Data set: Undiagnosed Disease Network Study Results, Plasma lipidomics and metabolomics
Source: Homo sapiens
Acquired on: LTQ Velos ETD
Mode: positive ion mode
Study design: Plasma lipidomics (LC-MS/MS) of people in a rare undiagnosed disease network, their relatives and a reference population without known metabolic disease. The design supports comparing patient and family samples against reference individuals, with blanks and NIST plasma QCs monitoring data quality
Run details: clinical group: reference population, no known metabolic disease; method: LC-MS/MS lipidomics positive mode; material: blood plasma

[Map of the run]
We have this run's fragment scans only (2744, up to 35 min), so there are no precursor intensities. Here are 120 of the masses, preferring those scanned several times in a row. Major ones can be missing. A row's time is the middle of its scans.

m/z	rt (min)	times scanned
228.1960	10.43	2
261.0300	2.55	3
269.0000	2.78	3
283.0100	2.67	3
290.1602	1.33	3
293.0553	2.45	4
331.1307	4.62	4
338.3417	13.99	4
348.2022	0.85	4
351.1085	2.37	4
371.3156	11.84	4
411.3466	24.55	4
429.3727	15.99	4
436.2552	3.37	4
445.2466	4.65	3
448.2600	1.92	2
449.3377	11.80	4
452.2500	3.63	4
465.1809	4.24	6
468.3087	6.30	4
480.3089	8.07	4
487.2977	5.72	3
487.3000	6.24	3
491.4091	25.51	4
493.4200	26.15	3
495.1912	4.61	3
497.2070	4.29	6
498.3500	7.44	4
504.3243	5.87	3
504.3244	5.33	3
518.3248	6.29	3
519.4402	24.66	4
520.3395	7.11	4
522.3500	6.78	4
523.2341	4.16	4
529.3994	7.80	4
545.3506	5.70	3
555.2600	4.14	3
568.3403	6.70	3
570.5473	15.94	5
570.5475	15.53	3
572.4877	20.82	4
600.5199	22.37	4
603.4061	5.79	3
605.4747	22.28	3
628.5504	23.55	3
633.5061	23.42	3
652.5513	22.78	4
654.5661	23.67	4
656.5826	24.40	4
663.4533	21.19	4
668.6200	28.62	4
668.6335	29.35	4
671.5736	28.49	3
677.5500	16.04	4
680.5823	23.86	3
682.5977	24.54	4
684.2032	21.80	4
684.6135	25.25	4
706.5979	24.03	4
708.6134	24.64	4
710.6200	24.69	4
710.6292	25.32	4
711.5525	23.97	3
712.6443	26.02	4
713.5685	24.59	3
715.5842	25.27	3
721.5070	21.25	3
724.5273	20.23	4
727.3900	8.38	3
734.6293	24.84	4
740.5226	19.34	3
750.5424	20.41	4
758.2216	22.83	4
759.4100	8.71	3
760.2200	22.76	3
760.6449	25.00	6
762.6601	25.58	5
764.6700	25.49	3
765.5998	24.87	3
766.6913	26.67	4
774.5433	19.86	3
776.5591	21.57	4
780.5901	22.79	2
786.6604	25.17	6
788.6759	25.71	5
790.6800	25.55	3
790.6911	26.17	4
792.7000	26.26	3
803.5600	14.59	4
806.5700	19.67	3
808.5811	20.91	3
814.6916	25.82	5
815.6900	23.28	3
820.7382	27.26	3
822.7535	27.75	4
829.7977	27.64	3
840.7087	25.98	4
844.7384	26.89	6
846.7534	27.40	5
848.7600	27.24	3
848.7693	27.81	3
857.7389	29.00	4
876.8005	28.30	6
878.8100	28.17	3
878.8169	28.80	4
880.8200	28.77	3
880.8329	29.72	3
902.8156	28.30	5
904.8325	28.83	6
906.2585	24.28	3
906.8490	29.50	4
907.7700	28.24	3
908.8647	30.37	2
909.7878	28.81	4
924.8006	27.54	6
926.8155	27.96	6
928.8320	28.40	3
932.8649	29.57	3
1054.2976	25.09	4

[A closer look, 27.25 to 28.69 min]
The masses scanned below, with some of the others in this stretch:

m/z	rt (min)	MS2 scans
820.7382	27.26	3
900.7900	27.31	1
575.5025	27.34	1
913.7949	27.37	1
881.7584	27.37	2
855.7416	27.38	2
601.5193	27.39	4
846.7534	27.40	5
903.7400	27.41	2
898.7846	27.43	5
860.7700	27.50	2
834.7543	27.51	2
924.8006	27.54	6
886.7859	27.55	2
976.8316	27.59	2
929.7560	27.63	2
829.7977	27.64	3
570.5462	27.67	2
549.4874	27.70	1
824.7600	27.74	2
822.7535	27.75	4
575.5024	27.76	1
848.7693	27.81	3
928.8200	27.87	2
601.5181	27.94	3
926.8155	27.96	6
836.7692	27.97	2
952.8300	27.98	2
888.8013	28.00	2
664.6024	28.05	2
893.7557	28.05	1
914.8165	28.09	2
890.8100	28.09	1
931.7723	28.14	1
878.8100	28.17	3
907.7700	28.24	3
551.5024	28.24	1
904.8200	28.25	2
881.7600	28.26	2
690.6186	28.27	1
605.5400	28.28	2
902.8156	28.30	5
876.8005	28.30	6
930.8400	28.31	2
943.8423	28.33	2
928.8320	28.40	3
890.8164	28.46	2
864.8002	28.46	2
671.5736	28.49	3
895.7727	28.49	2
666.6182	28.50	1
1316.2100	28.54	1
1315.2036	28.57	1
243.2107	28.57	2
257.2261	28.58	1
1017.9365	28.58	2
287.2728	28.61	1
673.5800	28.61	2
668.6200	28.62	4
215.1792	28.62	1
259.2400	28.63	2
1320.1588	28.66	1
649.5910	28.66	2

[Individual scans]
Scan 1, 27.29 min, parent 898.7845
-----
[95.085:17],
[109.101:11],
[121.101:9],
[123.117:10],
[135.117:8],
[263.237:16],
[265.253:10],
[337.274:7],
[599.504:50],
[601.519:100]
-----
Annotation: Level 3: TG 54:5 | C57H100O6 | [M+NH4]+.
Assigned peaks: 95.085: C7H11+ | 109.101: C8H13+ | 121.101: C9H13+ | 123.117: C9H15+ | 135.117: C10H15+ | 263.237: C18H31O+ | 265.253: C18H33O+ | 337.274: C21H37O3+ | 599.504: C39H67O4+ | 601.519: C39H69O4+

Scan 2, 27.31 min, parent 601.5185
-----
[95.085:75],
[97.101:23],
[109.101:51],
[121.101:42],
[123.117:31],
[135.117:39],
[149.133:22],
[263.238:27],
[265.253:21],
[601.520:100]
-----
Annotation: Best ion formula, uncertain: C39H69O4+.
Assigned peaks: 95.085: C7H11+ | 97.101: C7H13+ | 109.101: C8H13+ | 121.101: C9H13+ | 123.117: C9H15+ | 135.117: C10H15+ | 149.133: C11H17+ | 263.238: C18H31O+ | 265.253: C18H33O+ | 601.520: C39H69O4+ precursor

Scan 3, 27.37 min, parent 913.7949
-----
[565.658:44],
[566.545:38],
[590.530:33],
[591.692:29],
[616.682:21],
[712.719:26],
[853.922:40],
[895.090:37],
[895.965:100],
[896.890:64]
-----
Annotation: Best ion formula, uncertain: C57H105N2O6+. This ion alone may not settle the call.

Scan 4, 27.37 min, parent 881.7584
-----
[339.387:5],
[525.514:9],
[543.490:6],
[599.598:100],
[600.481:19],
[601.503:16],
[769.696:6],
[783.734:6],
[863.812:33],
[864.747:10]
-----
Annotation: Elutes with scan 1, and together they fit one molecule, C57H100O6, as [M+NH4]+ there and [M+H]+ here. So this ion is probably C57H101O6+.
Assigned peaks: 599.598: C38H79O4+ | 783.734: C56H95O+

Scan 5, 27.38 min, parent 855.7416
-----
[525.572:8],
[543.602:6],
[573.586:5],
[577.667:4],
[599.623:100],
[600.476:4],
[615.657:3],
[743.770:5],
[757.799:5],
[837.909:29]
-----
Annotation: Best ion formula, uncertain: C55H99O6+. This ion alone may not settle the call.

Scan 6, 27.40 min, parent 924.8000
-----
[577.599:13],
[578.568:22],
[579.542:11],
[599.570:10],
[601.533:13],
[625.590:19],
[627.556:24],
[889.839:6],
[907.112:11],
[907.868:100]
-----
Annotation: Best ion formula, uncertain: C59H106NO6+.

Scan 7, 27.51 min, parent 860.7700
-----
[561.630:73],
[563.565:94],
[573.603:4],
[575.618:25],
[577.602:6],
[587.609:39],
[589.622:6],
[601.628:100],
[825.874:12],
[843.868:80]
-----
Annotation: Best ion formula, uncertain: C54H102NO6+.

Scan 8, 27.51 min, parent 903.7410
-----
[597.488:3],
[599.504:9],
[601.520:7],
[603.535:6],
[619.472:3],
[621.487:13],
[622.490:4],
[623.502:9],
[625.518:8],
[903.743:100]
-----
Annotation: This mass peaks at the same time as that of scan 1, and together they fit one molecule, C57H100O6, as [M+NH4]+ there and [M+Na]+ here. The ion is then C57H100NaO6+.
Assigned peaks: 619.472: C39H64NaO4+ | 903.743: C57H100NaO6+ precursor

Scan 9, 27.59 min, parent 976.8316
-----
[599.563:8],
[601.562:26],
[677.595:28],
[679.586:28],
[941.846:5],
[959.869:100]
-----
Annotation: Best ion formula, uncertain: C63H110NO6+. Some main peaks are unassigned, so the spectrum may be mixed.

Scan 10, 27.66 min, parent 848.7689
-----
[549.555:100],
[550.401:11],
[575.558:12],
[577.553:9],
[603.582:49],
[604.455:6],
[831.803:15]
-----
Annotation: Best ion formula, uncertain: C53H102NO6+. A better scan would help confirm this.

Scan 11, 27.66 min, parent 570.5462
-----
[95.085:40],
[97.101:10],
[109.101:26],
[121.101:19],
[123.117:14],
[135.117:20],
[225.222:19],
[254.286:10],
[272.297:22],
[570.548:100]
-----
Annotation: Fragments with one fitting formula: 135.117 C10H15+, 123.117 C9H15+, 121.101 C9H13+, 109.101 C8H13+, 97.101 C7H13+, 95.085 C7H11+.

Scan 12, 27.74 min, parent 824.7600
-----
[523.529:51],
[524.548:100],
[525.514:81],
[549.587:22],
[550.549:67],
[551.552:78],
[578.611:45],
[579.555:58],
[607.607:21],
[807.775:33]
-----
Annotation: Best ion formula, uncertain: C51H100NO6+. The selected precursor is its M+2 isotope peak.

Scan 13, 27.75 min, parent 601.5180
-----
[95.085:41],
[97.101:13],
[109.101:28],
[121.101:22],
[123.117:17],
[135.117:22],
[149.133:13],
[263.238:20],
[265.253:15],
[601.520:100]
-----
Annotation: Best ion formula, uncertain: C39H69O4+.
Assigned peaks: 95.085: C7H11+ | 97.101: C7H13+ | 109.101: C8H13+ | 121.101: C9H13+ | 123.117: C9H15+ | 135.117: C10H15+ | 149.133: C11H17+ | 263.238: C18H31O+ | 265.253: C18H33O+ | 601.520: C39H69O4+ precursor

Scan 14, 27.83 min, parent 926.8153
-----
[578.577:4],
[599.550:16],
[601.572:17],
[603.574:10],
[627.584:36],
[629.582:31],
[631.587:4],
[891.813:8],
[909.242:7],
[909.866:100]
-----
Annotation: Best ion formula, uncertain: C59H108NO6+. A better scan would help confirm this.

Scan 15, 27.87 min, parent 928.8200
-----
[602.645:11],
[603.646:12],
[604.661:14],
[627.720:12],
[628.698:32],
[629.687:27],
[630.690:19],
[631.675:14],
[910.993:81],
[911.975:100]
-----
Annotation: Best ion formula, uncertain: C59H108NO6+. The selected precursor is its M+2 isotope peak.

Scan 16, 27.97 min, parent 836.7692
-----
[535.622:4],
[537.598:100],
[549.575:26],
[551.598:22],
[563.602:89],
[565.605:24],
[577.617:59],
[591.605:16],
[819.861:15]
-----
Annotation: The ion is C52H102NO6+. A better scan would help confirm this.
Assigned peaks: 537.598: C37H77O+

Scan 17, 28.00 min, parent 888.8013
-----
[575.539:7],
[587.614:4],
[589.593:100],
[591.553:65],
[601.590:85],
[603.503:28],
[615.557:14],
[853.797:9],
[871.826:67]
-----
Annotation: Best ion formula, uncertain: C56H106NO6+.
Assigned peaks: 575.539: C38H71O3+ | 589.593: C40H77O2+ | 601.590: C41H77O2+ | 615.557: C37H75O6+

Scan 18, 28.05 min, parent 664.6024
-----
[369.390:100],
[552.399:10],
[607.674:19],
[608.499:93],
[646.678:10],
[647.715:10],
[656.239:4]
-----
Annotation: Best ion formula, uncertain: C45H78NO2+. A better scan would help confirm this. Some main peaks are unassigned, so the spectrum may be mixed.

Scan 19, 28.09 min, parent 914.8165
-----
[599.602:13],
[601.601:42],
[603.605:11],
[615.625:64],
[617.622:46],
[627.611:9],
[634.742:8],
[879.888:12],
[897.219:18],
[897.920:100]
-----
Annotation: Best ion formula, uncertain: C58H108NO6+. A better scan would help confirm this.

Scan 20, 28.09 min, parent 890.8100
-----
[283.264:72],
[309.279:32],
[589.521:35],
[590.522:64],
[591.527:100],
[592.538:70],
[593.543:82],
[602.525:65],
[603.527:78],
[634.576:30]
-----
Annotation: Best ion formula, uncertain: C56H106NO6+. The selected precursor is its M+2 isotope peak.

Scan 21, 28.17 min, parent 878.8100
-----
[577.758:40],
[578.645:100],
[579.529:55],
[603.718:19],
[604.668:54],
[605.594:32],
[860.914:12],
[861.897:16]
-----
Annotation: Best ion formula, uncertain: C55H106NO6+. The selected precursor is its M+2 isotope peak.

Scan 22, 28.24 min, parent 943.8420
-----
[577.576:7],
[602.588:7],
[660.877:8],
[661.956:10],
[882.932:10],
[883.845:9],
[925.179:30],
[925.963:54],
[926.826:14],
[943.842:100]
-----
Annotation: Best ion formula, uncertain: C59H111N2O6+. This ion alone may not settle the call.

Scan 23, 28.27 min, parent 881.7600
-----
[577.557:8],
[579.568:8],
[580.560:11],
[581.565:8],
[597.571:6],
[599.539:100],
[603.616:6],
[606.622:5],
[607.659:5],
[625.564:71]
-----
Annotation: Likely formula C55H102O6 ([M+Na]+, ion C55H102NaO6+). A better scan would help confirm this.
Assigned peaks: 577.557: C38H73O3+ | 580.560: C41H72O+•

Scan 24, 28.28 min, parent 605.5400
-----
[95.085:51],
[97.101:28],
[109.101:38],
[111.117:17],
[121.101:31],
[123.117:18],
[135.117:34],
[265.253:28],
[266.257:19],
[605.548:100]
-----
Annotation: Fragments with one fitting formula: 135.117 C10H15+, 123.117 C9H15+, 121.101 C9H13+, 111.117 C8H15+, 109.101 C8H13+, 97.101 C7H13+, 95.085 C7H11+. Tentative formulas, best first: C41H69N2O+, score 0.15.

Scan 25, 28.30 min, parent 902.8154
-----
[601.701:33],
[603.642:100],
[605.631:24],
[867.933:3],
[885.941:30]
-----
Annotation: Best ion formula, uncertain: C57H108NO6+.
Assigned peaks: 603.642: C42H83O+

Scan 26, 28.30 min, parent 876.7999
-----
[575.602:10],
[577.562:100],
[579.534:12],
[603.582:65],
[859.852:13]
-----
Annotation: Best ion formula, uncertain: C55H106NO6+. A better scan would help confirm this.

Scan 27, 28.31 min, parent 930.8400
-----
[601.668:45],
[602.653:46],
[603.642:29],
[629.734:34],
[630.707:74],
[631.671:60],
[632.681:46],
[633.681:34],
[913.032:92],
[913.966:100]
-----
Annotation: The ion is C59H110NO6+. The selected precursor is its M+2 isotope peak.

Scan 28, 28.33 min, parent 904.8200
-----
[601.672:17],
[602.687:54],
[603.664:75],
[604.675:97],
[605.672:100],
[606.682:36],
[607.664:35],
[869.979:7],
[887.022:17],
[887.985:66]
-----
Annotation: Best ion formula, uncertain: C57H108NO6+. The selected precursor is its M+2 isotope peak.

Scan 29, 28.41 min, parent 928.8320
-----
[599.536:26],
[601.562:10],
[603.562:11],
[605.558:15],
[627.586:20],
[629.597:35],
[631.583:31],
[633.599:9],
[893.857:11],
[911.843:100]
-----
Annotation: The ion is C59H110NO6+.

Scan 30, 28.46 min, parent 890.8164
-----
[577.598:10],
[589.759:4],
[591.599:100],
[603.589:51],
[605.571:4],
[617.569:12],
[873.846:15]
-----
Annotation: The ion is C56H108NO6+. A better scan would help confirm this.

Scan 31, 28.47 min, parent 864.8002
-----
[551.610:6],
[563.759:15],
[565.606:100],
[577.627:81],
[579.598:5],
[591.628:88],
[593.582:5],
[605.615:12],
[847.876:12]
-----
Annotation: Best ion formula, uncertain: C54H106NO6+. A better scan would help confirm this.

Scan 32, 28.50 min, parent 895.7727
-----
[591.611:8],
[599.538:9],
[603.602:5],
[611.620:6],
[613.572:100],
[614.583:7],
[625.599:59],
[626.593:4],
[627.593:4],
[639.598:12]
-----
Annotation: The ion is C56H104NaO6+. A better scan would help confirm this.

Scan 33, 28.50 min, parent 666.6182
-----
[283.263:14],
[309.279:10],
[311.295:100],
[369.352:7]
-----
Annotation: Likely formula C45H76O2 ([M+NH4]+, ion C45H80NO2+). Likely class: Steroids and steroid derivatives.
Assigned peaks: 283.263: C18H35O2+ | 309.279: C20H37O2+ | 311.295: C20H39O2+ | 369.352: C27H45+

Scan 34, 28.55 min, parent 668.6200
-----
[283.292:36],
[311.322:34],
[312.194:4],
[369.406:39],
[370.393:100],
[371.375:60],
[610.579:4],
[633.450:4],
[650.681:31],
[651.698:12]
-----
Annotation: Best ion formula, uncertain: C41H82NO5+. A better scan would help confirm this. Some main peaks are unassigned, so the spectrum may be mixed.

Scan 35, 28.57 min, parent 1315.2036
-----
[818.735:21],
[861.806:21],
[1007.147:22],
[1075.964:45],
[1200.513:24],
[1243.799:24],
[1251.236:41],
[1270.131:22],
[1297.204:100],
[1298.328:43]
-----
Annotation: Best ion formula, uncertain: C90H156NO4+. This ion alone may not settle the call.

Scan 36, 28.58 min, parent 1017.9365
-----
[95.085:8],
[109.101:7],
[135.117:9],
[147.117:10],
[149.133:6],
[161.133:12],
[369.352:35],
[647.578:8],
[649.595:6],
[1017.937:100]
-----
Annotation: Fragments with one fitting formula: 161.133 C12H17+, 149.133 C11H17+, 147.117 C11H15+, 135.117 C10H15+, 109.101 C8H13+, 95.085 C7H11+.

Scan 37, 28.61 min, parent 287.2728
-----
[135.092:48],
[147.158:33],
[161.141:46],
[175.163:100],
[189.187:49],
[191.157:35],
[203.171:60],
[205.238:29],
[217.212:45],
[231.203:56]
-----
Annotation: The ion is C21H35+. A better scan would help confirm this. Some main peaks are unassigned, so the spectrum may be mixed.

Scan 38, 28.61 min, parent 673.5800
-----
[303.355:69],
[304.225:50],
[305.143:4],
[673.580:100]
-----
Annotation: The ion is C45H76NaO2+. The selected precursor is its M+2 isotope peak.

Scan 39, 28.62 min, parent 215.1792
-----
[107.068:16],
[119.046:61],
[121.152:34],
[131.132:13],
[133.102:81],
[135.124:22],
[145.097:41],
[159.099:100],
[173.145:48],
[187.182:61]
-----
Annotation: Fragments with one fitting formula: 133.102 C10H13+.

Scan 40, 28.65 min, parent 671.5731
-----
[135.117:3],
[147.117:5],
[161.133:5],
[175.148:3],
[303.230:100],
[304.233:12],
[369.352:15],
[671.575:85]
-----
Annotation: Appears at about the same time as scan 33, and together they fit one molecule, C45H76O2, as [M+NH4]+ there and [M+Na]+ here. Level 3: C45H76O2 | [M+Na]+ | CE 18:2 or isomer. The chain is known only by its carbons and double bonds.
Assigned peaks: 161.133: C12H17+ | 303.230: C18H32NaO2+ | 369.352: C27H45+ | 671.575: C45H76NaO2+ precursor

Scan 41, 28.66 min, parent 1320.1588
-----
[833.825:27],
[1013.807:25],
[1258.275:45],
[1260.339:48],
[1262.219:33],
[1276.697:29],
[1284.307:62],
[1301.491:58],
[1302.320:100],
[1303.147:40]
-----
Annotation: Best ion formula, uncertain: C90H152NaO4+. This ion alone may not settle the call.

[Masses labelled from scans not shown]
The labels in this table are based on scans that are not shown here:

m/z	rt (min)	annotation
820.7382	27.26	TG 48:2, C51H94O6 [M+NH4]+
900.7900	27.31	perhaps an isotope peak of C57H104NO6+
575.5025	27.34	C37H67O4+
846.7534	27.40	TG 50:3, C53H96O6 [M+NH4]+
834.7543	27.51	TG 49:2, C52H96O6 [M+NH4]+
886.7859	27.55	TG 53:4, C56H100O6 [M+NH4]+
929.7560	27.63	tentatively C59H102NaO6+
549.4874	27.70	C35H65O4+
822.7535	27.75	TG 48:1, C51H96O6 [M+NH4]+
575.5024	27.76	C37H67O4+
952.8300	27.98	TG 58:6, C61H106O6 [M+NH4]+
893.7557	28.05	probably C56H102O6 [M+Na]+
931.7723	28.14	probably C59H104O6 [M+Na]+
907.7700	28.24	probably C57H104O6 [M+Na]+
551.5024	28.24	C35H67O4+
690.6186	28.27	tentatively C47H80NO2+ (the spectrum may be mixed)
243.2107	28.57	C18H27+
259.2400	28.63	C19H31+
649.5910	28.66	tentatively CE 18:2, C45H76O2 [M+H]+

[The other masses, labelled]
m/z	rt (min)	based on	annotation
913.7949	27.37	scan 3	tentatively C57H105N2O6+
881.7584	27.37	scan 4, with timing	probably [M+H]+ of the molecule that gives 898.7846 (TG 54:5)
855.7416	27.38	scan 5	tentatively C55H99O6+
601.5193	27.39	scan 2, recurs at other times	tentatively C39H69O4+ (perhaps background, or a peak's tail)
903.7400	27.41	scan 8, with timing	probably [M+Na]+ of the molecule that gives 898.7846 (TG 54:5)
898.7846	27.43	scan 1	TG 54:5, C57H100O6 [M+NH4]+
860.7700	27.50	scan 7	tentatively C54H102NO6+
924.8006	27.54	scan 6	tentatively C59H106NO6+
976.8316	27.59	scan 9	tentatively C63H110NO6+ (the spectrum may be mixed)
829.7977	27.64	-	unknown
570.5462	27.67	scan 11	unknown
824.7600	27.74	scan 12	perhaps an isotope peak of C51H100NO6+
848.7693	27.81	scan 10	tentatively C53H102NO6+
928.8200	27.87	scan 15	perhaps an isotope peak of C59H108NO6+
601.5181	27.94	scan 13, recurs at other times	tentatively C39H69O4+ (perhaps background, or a peak's tail)
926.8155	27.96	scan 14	tentatively C59H108NO6+
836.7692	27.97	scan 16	probably C52H102NO6+
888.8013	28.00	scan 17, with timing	probably [M+NH4]+ of the molecule that gives 893.7557 (C56H102O6)
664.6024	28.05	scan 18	tentatively C45H78NO2+ (the spectrum may be mixed)
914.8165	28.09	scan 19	tentatively C58H108NO6+
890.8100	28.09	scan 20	perhaps an isotope peak of C56H106NO6+
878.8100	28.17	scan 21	perhaps an isotope peak of C55H106NO6+
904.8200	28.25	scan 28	perhaps an isotope peak of C57H108NO6+
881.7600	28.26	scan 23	probably C55H102O6 [M+Na]+
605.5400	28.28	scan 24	unknown
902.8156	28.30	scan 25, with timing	probably [M+NH4]+ of the molecule that gives 907.7700 (C57H104O6)
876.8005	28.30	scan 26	tentatively C55H106NO6+
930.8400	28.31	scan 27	perhaps an isotope peak of C59H110NO6+
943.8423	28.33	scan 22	tentatively C59H111N2O6+
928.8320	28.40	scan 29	probably C59H110NO6+
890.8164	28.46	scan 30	probably C56H108NO6+
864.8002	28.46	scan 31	tentatively C54H106NO6+
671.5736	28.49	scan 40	tentatively CE 18:2 or an isomer, C45H76O2 [M+Na]+
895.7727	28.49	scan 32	probably C56H104NaO6+
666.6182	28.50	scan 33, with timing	probably [M+NH4]+ of the molecule that gives 671.5736 (tentatively CE 18:2 or an isomer)
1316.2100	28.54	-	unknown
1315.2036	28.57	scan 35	tentatively C90H156NO4+
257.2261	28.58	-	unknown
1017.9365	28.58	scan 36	unknown
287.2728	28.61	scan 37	probably C21H35+ (the spectrum may be mixed)
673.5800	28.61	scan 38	perhaps an isotope peak of C45H76NaO2+
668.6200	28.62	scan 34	tentatively C41H82NO5+ (the spectrum may be mixed)
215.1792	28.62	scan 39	unknown
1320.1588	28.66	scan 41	tentatively C90H152NaO4+

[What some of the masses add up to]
- At 27.43 min, 3 masses probably come from one molecule, TG 54:5 (C57H100O6): 898.7846 [M+NH4]+, 881.7584 [M+H]+ and 903.7400 [M+Na]+.
- At 28.05 min, 2 masses probably come from one molecule, C56H102O6: 893.7557 [M+Na]+ and 888.8013 [M+NH4]+.
- At 28.24 min, 2 masses probably come from one molecule, C57H104O6: 907.7700 [M+Na]+ and 902.8156 [M+NH4]+.
- At 28.49 min, 2 masses probably come from one molecule, tentatively CE 18:2 or an isomer (C45H76O2): 671.5736 [M+Na]+ and 666.6182 [M+NH4]+.